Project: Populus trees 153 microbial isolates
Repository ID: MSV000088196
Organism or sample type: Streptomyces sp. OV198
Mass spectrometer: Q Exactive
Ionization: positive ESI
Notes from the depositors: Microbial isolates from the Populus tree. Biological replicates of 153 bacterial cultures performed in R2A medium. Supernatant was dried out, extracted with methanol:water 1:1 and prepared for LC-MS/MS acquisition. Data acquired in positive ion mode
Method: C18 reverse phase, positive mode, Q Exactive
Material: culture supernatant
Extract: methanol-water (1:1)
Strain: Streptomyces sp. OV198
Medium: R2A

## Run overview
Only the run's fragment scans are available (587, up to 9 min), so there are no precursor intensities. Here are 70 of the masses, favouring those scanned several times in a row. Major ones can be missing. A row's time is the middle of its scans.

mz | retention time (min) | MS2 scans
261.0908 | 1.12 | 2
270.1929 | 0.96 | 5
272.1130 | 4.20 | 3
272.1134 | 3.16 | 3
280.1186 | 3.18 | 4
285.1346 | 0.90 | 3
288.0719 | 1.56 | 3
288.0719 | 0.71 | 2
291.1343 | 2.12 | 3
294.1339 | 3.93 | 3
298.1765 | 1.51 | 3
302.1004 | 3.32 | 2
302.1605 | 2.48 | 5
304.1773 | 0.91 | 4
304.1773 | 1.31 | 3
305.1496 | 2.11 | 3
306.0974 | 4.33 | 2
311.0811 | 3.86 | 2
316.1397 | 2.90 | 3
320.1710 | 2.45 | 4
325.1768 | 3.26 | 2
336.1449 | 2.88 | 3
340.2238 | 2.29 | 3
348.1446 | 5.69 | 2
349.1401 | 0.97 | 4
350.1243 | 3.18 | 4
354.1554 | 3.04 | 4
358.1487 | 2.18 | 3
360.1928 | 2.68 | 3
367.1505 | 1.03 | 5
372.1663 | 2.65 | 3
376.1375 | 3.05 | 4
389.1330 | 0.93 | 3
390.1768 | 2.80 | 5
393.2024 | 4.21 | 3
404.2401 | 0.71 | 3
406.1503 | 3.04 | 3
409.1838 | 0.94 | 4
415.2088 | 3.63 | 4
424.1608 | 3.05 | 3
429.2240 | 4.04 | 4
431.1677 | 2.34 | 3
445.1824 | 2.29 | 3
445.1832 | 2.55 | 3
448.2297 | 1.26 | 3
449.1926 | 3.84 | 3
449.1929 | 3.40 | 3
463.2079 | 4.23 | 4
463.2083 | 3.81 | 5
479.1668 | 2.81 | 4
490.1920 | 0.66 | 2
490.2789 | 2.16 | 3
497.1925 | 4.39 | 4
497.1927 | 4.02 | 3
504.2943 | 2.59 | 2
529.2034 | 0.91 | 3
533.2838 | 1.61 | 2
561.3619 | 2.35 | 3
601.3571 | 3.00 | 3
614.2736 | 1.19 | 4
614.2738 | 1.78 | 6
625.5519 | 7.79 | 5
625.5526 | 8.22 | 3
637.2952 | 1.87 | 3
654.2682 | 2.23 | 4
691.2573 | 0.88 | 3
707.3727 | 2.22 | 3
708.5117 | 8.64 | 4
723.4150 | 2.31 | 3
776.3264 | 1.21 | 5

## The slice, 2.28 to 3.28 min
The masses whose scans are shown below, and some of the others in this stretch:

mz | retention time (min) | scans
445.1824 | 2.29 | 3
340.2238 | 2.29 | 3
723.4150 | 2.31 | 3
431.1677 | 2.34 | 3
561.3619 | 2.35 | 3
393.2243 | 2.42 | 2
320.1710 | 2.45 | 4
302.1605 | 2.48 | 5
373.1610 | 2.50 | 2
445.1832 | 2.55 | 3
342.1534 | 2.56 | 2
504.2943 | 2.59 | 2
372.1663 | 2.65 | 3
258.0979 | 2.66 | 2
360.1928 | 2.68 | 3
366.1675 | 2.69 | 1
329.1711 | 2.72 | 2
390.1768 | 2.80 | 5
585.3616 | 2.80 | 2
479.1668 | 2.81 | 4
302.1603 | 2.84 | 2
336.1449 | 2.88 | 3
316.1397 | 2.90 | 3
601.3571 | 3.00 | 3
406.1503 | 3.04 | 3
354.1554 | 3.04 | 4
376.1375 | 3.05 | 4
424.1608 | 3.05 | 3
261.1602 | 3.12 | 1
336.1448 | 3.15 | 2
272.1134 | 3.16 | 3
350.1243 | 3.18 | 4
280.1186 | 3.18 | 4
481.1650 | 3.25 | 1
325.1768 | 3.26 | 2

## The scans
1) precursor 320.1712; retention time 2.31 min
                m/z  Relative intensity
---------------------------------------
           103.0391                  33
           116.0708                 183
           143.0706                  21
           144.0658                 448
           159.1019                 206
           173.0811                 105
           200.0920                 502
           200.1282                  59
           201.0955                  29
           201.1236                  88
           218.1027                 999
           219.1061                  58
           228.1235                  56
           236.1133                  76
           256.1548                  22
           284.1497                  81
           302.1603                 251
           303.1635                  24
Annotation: Likely formula C14H25NO7 ([M+H]+, ion C14H26NO7+). (p = 0.89).
Fragment ions:
  116.0708 C5H10NO2+
  144.0658 C6H10NO3+
  159.1019 C8H15O3+
  173.0811 C8H13O4+
  200.0920 C9H14NO4+
  200.1282 C10H18NO3+
  218.1027 C9H16NO5+
  228.1235 C11H18NO4+ (C3H8O3 lost)
  236.1133 C9H18NO6+ (C5H8O lost)
  284.1497 C14H22NO5+ (2 H2O lost)
  302.1603 C14H24NO6+ (H2O lost)

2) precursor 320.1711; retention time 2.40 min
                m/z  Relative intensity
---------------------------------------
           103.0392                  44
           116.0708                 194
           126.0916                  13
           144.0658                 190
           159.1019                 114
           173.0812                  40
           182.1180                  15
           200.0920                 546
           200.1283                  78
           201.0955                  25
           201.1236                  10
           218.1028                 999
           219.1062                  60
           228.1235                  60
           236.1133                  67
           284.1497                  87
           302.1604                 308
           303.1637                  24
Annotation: Likely formula C14H25NO7 ([M+H]+, ion C14H26NO7+). (p = 0.89).
Fragment ions:
  103.0392 C4H7O3+
  116.0708 C5H10NO2+
  144.0658 C6H10NO3+
  159.1019 C8H15O3+
  200.0920 C9H14NO4+
  200.1283 C10H18NO3+
  218.1028 C9H16NO5+
  228.1235 C11H18NO4+ (C3H8O3 lost)
  236.1133 C9H18NO6+ (C5H8O lost)
  284.1497 C14H22NO5+ (2 H2O lost)
  302.1604 C14H24NO6+ (H2O lost)

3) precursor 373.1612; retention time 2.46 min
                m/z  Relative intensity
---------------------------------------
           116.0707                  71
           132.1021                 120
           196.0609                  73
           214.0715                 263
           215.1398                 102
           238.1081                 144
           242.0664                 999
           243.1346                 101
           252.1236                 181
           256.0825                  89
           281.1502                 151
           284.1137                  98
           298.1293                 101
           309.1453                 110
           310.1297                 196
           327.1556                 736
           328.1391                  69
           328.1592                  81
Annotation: Likely formula C16H24N2O8 ([M+H]+, ion C16H25N2O8+). (p = 0.94).
Fragment ions:
  116.0707 C5H10NO2+
  132.1021 C6H14NO2+
  196.0609 C9H10NO4+
  214.0715 C9H12NO5+
  215.1398 C10H19N2O3+
  238.1081 C12H16NO4+
  242.0664 C10H12NO6+
  243.1346 C11H19N2O4+
  252.1236 C13H18NO4+
  256.0825 C11H14NO6+
  281.1502 C14H21N2O4+ (C2H4O4 lost)
  284.1137 C13H18NO6+ (C3H7NO2 lost)
  298.1293 C14H20NO6+ (C2H5NO2 lost)
  309.1453 C15H21N2O5+ (CH2O2 + H2O lost)
  310.1297 C15H20NO6+ (CH5NO2 lost)
  327.1556 C15H23N2O6+ (CH2O2 lost)
  328.1391 C15H22NO7+ (CH3NO lost)

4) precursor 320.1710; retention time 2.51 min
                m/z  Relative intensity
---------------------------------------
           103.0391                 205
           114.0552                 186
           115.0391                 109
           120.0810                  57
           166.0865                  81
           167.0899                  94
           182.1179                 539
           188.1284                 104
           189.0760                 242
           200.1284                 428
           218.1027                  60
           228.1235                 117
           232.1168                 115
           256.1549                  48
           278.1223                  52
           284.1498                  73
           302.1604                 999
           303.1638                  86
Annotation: Likely formula C14H25NO7 ([M+H]+, ion C14H26NO7+). (p = 0.98).
Fragment ions:
  103.0391 C4H7O3+
  114.0552 C5H8NO2+
  115.0391 C5H7O3+
  120.0810 C8H10N+
  166.0865 C9H12NO2+
  182.1179 C10H16NO2+
  188.1284 C9H18NO3+
  189.0760 C8H13O5+
  200.1284 C10H18NO3+
  218.1027 C9H16NO5+
  228.1235 C11H18NO4+ (C3H8O3 lost)
  256.1549 C13H22NO4+ (CH2O2 + H2O lost)
  284.1498 C14H22NO5+ (2 H2O lost)
  302.1604 C14H24NO6+ (H2O lost)

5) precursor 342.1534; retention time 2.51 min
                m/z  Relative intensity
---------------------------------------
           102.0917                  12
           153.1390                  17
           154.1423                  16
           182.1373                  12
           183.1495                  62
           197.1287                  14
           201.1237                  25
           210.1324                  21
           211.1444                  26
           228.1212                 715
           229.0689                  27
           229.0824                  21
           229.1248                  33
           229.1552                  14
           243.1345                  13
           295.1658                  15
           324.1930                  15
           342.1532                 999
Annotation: Likely formula C14H25NO7 ([M+Na]+, ion C14H25NNaO7+). Another ion of the same compound would help confirm this. (p = 0.92).
Fragment ions:
  228.1212 C9H19NNaO4+
  342.1532 C14H25NNaO7+ precursor

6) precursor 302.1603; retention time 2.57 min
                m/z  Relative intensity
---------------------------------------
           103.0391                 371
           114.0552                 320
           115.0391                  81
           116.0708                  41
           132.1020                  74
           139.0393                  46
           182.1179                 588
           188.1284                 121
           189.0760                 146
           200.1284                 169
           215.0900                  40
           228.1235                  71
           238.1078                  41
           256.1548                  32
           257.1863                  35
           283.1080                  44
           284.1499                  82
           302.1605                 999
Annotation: This mass peaks at the same time as that of scan 1, and together they fit one molecule, C14H25NO7, as [M+H]+ there and [M+H-H2O]+ here. That would make the ion C14H24NO6+.
Fragment ions:
  103.0391 C4H7O3+
  114.0552 C5H8NO2+
  115.0391 C5H7O3+
  116.0708 C5H10NO2+
  132.1020 C6H14NO2+
  139.0393 C7H7O3+
  182.1179 C10H16NO2+
  188.1284 C9H18NO3+
  189.0760 C8H13O5+
  200.1284 C10H18NO3+
  228.1235 C11H18NO4+ (C3H6O2 lost)
  238.1078 C12H16NO4+
  256.1548 C13H22NO4+ (CH2O2 lost)
  284.1499 C14H22NO5+ (H2O lost)
  302.1605 C14H24NO6+ precursor

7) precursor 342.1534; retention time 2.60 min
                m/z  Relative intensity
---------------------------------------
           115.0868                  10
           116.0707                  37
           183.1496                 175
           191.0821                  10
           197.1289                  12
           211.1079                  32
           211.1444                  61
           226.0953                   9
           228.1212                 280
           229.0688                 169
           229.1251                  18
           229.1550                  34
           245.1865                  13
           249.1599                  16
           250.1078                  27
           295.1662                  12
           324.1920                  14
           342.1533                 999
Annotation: Likely formula C14H25NO7 ([M+Na]+, ion C14H25NNaO7+). (p = 0.93). Class: Carboxylic acids and derivatives. Another ion of the same compound would help confirm this.
Fragment ions:
  116.0707 C5H10NO2+
  228.1212 C9H19NNaO4+
  229.0688 C8H14NaO6+
  250.1078 C13H16NO4+
  342.1533 C14H25NNaO7+ precursor

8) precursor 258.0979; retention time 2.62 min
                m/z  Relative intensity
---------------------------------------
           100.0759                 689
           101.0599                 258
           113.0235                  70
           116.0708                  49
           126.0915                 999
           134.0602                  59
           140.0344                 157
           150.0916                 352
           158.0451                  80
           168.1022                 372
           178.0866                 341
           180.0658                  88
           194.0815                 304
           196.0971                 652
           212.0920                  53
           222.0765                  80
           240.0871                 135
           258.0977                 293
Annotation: Likely formula C11H15NO6 ([M+H]+, ion C11H16NO6+). (p = 0.70).
Fragment ions:
  100.0759 C5H10NO+
  101.0599 C5H9O2+
  113.0235 C5H5O3+
  116.0708 C5H10NO2+
  126.0915 C7H12NO+
  134.0602 C8H8NO+
  140.0344 C6H6NO3+
  150.0916 C9H12NO+
  158.0451 C6H8NO4+
  168.1022 C9H14NO2+ (C2H2O4 lost)
  178.0866 C10H12NO2+ (CH4O4 lost)
  180.0658 C9H10NO3+ (C2H6O3 lost)
  194.0815 C10H12NO3+ (CH2O2 + H2O lost)
  196.0971 C10H14NO3+ (CH2O3 lost)
  212.0920 C10H14NO4+ (CH2O2 lost)
  222.0765 C11H12NO4+ (2 H2O lost)
  240.0871 C11H14NO5+ (H2O lost)
  258.0977 C11H16NO6+ precursor

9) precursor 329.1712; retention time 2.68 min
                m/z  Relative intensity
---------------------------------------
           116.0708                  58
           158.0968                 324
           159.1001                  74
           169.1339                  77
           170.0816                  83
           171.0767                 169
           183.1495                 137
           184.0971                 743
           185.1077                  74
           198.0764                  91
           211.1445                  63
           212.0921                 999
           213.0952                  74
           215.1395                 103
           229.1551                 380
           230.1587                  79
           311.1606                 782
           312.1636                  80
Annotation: Likely formula C15H24N2O6 ([M+H]+, ion C15H25N2O6+). (p = 0.99).
Fragment ions:
  116.0708 C5H10NO2+
  158.0968 C11H12N+
  169.1339 C9H17N2O+
  170.0816 C8H12NO3+
  171.0767 C7H11N2O3+
  183.1495 C10H19N2O+
  184.0971 C9H14NO3+
  185.1077 C12H13N2+
  198.0764 C9H12NO4+
  211.1445 C11H19N2O2+
  212.0921 C10H14NO4+
  215.1395 C10H19N2O3+
  229.1551 C11H21N2O3+
  311.1606 C15H23N2O5+ (H2O lost)

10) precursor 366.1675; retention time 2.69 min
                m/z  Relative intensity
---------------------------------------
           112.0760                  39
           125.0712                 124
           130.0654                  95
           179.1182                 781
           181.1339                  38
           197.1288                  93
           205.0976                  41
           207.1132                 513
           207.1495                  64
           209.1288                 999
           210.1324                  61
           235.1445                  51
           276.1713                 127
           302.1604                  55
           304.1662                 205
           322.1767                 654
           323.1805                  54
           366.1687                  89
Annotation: Likely formula C17H23N3O6 ([M+H]+, ion C17H24N3O6+). (p = 0.72).
Fragment ions:
  125.0712 C6H9N2O+
  130.0654 C9H8N+
  179.1182 C10H15N2O+
  197.1288 C10H17N2O2+
  205.0976 C11H13N2O2+
  207.1132 C11H15N2O2+
  207.1495 C12H19N2O+
  209.1288 C11H17N2O2+
  235.1445 C13H19N2O2+
  276.1713 C15H22N3O2+ (C2H2O4 lost)
  304.1662 C16H22N3O3+ (CH2O3 lost)
  322.1767 C16H24N3O4+ (CO2 lost)
  366.1687 C17H24N3O6+ precursor

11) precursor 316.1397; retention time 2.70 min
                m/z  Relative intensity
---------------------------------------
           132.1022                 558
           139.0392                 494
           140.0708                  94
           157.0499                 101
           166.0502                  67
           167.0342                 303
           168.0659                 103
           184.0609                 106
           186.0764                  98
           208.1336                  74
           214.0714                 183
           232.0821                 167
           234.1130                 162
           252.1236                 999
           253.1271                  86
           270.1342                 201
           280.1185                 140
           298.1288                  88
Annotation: Likely formula C14H21NO7 ([M+H]+, ion C14H22NO7+). (p = 0.98).
Fragment ions:
  132.1022 C6H14NO2+
  139.0392 C7H7O3+
  140.0708 C7H10NO2+
  157.0499 C7H9O4+
  166.0502 C8H8NO3+
  167.0342 C8H7O4+
  168.0659 C8H10NO3+
  184.0609 C8H10NO4+
  186.0764 C8H12NO4+
  208.1336 C12H18NO2+
  214.0714 C9H12NO5+
  232.0821 C9H14NO6+ (C5H8O lost)
  234.1130 C13H16NO3+
  252.1236 C13H18NO4+ (CH2O2 + H2O lost)
  270.1342 C13H20NO5+ (CH2O2 lost)
  280.1185 C14H18NO5+ (2 H2O lost)
  298.1288 C14H20NO6+ (H2O lost)

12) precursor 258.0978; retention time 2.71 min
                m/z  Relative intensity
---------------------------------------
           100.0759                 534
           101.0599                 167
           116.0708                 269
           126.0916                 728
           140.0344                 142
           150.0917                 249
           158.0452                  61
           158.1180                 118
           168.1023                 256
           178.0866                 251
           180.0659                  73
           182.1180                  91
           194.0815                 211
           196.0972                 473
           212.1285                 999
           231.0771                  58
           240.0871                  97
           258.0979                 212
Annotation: Ion formula C11H16NO6+; adduct and structure open. (p = 0.98).
Fragment ions:
  100.0759 C5H10NO+
  101.0599 C5H9O2+
  116.0708 C5H10NO2+
  126.0916 C7H12NO+
  140.0344 C6H6NO3+
  150.0917 C9H12NO+
  158.0452 C6H8NO4+
  158.1180 C8H16NO2+ (C3O4 lost)
  168.1023 C9H14NO2+ (C2H2O4 lost)
  178.0866 C10H12NO2+ (CH4O4 lost)
  180.0659 C9H10NO3+ (C2H6O3 lost)
  194.0815 C10H12NO3+ (CH2O2 + H2O lost)
  196.0972 C10H14NO3+ (CH2O3 lost)
  240.0871 C11H14NO5+ (H2O lost)
  258.0979 C11H16NO6+ precursor

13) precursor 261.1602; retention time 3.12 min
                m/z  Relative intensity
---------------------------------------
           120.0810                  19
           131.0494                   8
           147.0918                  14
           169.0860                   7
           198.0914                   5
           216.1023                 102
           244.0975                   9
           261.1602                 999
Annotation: Ion formula probably C15H21N2O2+. Another ion of the same compound would help confirm this. (p = 0.50).
Fragment ions:
  120.0810 C8H10N+
  131.0494 C9H7O+
  147.0918 C9H11N2+
  198.0914 C13H12NO+
  216.1023 C13H14NO2+ (C2H7N lost)
  261.1602 C15H21N2O2+ precursor

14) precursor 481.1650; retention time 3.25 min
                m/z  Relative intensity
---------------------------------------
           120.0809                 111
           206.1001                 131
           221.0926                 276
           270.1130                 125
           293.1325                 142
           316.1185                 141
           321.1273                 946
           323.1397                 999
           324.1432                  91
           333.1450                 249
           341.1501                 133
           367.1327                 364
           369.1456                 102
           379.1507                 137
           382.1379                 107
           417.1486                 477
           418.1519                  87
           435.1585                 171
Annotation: Neutral losses: CH2O2 to 435.1585, CH2O2 + H2O to 417.1486. Small ions: 120.0809 C8H10N+. Formula candidates: C22H29N2O8S+, score 0.25.

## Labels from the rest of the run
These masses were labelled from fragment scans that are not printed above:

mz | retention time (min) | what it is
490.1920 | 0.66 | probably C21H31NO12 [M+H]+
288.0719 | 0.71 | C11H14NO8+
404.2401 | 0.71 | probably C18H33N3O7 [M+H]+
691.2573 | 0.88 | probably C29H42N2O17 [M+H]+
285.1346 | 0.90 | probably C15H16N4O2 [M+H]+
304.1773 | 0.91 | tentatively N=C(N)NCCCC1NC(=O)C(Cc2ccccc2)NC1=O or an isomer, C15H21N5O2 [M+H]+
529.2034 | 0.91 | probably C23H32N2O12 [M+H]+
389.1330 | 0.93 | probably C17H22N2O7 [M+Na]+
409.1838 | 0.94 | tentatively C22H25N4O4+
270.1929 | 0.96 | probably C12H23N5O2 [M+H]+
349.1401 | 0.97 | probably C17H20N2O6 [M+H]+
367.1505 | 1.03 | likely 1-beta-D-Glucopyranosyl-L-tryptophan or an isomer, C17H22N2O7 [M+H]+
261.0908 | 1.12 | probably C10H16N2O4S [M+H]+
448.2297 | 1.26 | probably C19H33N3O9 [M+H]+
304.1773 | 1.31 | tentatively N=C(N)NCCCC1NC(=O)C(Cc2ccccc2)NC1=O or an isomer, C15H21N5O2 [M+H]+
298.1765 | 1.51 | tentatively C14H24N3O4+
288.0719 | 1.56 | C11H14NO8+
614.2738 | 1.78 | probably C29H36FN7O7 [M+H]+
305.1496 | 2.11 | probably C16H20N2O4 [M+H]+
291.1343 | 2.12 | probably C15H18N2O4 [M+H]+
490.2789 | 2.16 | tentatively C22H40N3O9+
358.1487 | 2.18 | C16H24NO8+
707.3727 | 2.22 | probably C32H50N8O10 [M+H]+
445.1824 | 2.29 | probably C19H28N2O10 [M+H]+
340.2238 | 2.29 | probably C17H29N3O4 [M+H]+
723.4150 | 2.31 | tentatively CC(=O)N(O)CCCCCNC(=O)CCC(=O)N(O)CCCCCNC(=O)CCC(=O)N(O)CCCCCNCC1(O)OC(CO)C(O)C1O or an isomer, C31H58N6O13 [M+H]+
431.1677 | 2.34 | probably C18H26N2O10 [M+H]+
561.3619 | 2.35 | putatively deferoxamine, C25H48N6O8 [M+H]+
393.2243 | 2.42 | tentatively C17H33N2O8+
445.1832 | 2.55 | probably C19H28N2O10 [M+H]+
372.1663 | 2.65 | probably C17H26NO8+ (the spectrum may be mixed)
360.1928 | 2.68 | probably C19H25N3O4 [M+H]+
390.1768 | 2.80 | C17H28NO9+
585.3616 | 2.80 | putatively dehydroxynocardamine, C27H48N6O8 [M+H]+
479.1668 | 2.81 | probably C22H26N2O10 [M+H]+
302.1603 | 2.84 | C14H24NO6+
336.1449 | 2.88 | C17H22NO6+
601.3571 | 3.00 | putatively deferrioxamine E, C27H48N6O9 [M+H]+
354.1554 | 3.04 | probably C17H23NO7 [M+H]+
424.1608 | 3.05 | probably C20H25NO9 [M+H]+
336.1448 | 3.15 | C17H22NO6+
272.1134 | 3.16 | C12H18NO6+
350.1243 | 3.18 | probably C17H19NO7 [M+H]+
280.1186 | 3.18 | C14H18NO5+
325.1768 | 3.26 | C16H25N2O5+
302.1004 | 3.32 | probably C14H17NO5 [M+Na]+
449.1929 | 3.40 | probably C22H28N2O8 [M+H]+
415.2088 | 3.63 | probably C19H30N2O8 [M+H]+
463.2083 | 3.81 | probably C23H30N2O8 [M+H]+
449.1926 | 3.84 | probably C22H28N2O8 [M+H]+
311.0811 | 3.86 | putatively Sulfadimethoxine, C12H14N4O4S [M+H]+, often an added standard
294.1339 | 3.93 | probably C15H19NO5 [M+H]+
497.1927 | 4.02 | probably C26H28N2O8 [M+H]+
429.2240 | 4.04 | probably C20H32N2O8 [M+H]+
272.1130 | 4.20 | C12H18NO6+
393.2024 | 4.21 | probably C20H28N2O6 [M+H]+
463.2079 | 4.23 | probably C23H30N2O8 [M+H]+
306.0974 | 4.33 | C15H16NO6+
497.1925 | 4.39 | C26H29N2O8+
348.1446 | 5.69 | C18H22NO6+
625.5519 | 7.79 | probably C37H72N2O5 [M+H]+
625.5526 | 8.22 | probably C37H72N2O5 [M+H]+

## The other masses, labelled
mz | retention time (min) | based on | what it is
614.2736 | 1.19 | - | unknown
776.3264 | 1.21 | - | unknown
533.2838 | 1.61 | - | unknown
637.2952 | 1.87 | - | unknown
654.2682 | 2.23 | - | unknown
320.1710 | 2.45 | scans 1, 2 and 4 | probably C14H25NO7 [M+H]+
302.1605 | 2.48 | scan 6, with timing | probably [M+H-H2O]+ of the molecule that gives 320.1710 (C14H25NO7)
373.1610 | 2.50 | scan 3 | probably C16H24N2O8 [M+H]+
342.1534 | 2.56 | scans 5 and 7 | probably C14H25NO7 [M+Na]+
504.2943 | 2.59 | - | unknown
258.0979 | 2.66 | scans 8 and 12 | probably C11H15NO6 [M+H]+
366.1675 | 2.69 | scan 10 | probably C17H23N3O6 [M+H]+
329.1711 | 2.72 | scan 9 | probably C15H24N2O6 [M+H]+
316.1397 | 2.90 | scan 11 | probably C14H21NO7 [M+H]+
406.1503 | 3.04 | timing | probably [M+H-H2O]+ of the molecule that gives 424.1608 (C20H25NO9)
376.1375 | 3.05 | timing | probably [M+Na]+ of the molecule that gives 354.1554 (C17H23NO7)
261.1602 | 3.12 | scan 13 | tentatively C15H21N2O2+
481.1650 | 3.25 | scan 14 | unknown
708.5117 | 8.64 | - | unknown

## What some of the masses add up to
- At 2.45 min, 2 masses probably come from one molecule, C14H25NO7: 320.1710 [M+H]+ and 302.1605 [M+H-H2O]+.
- At 3.04 min, 2 masses probably come from one molecule, C17H23NO7: 354.1554 [M+H]+ and 376.1375 [M+Na]+.
- At 3.05 min, 2 masses probably come from one molecule, C20H25NO9: 424.1608 [M+H]+ and 406.1503 [M+H-H2O]+.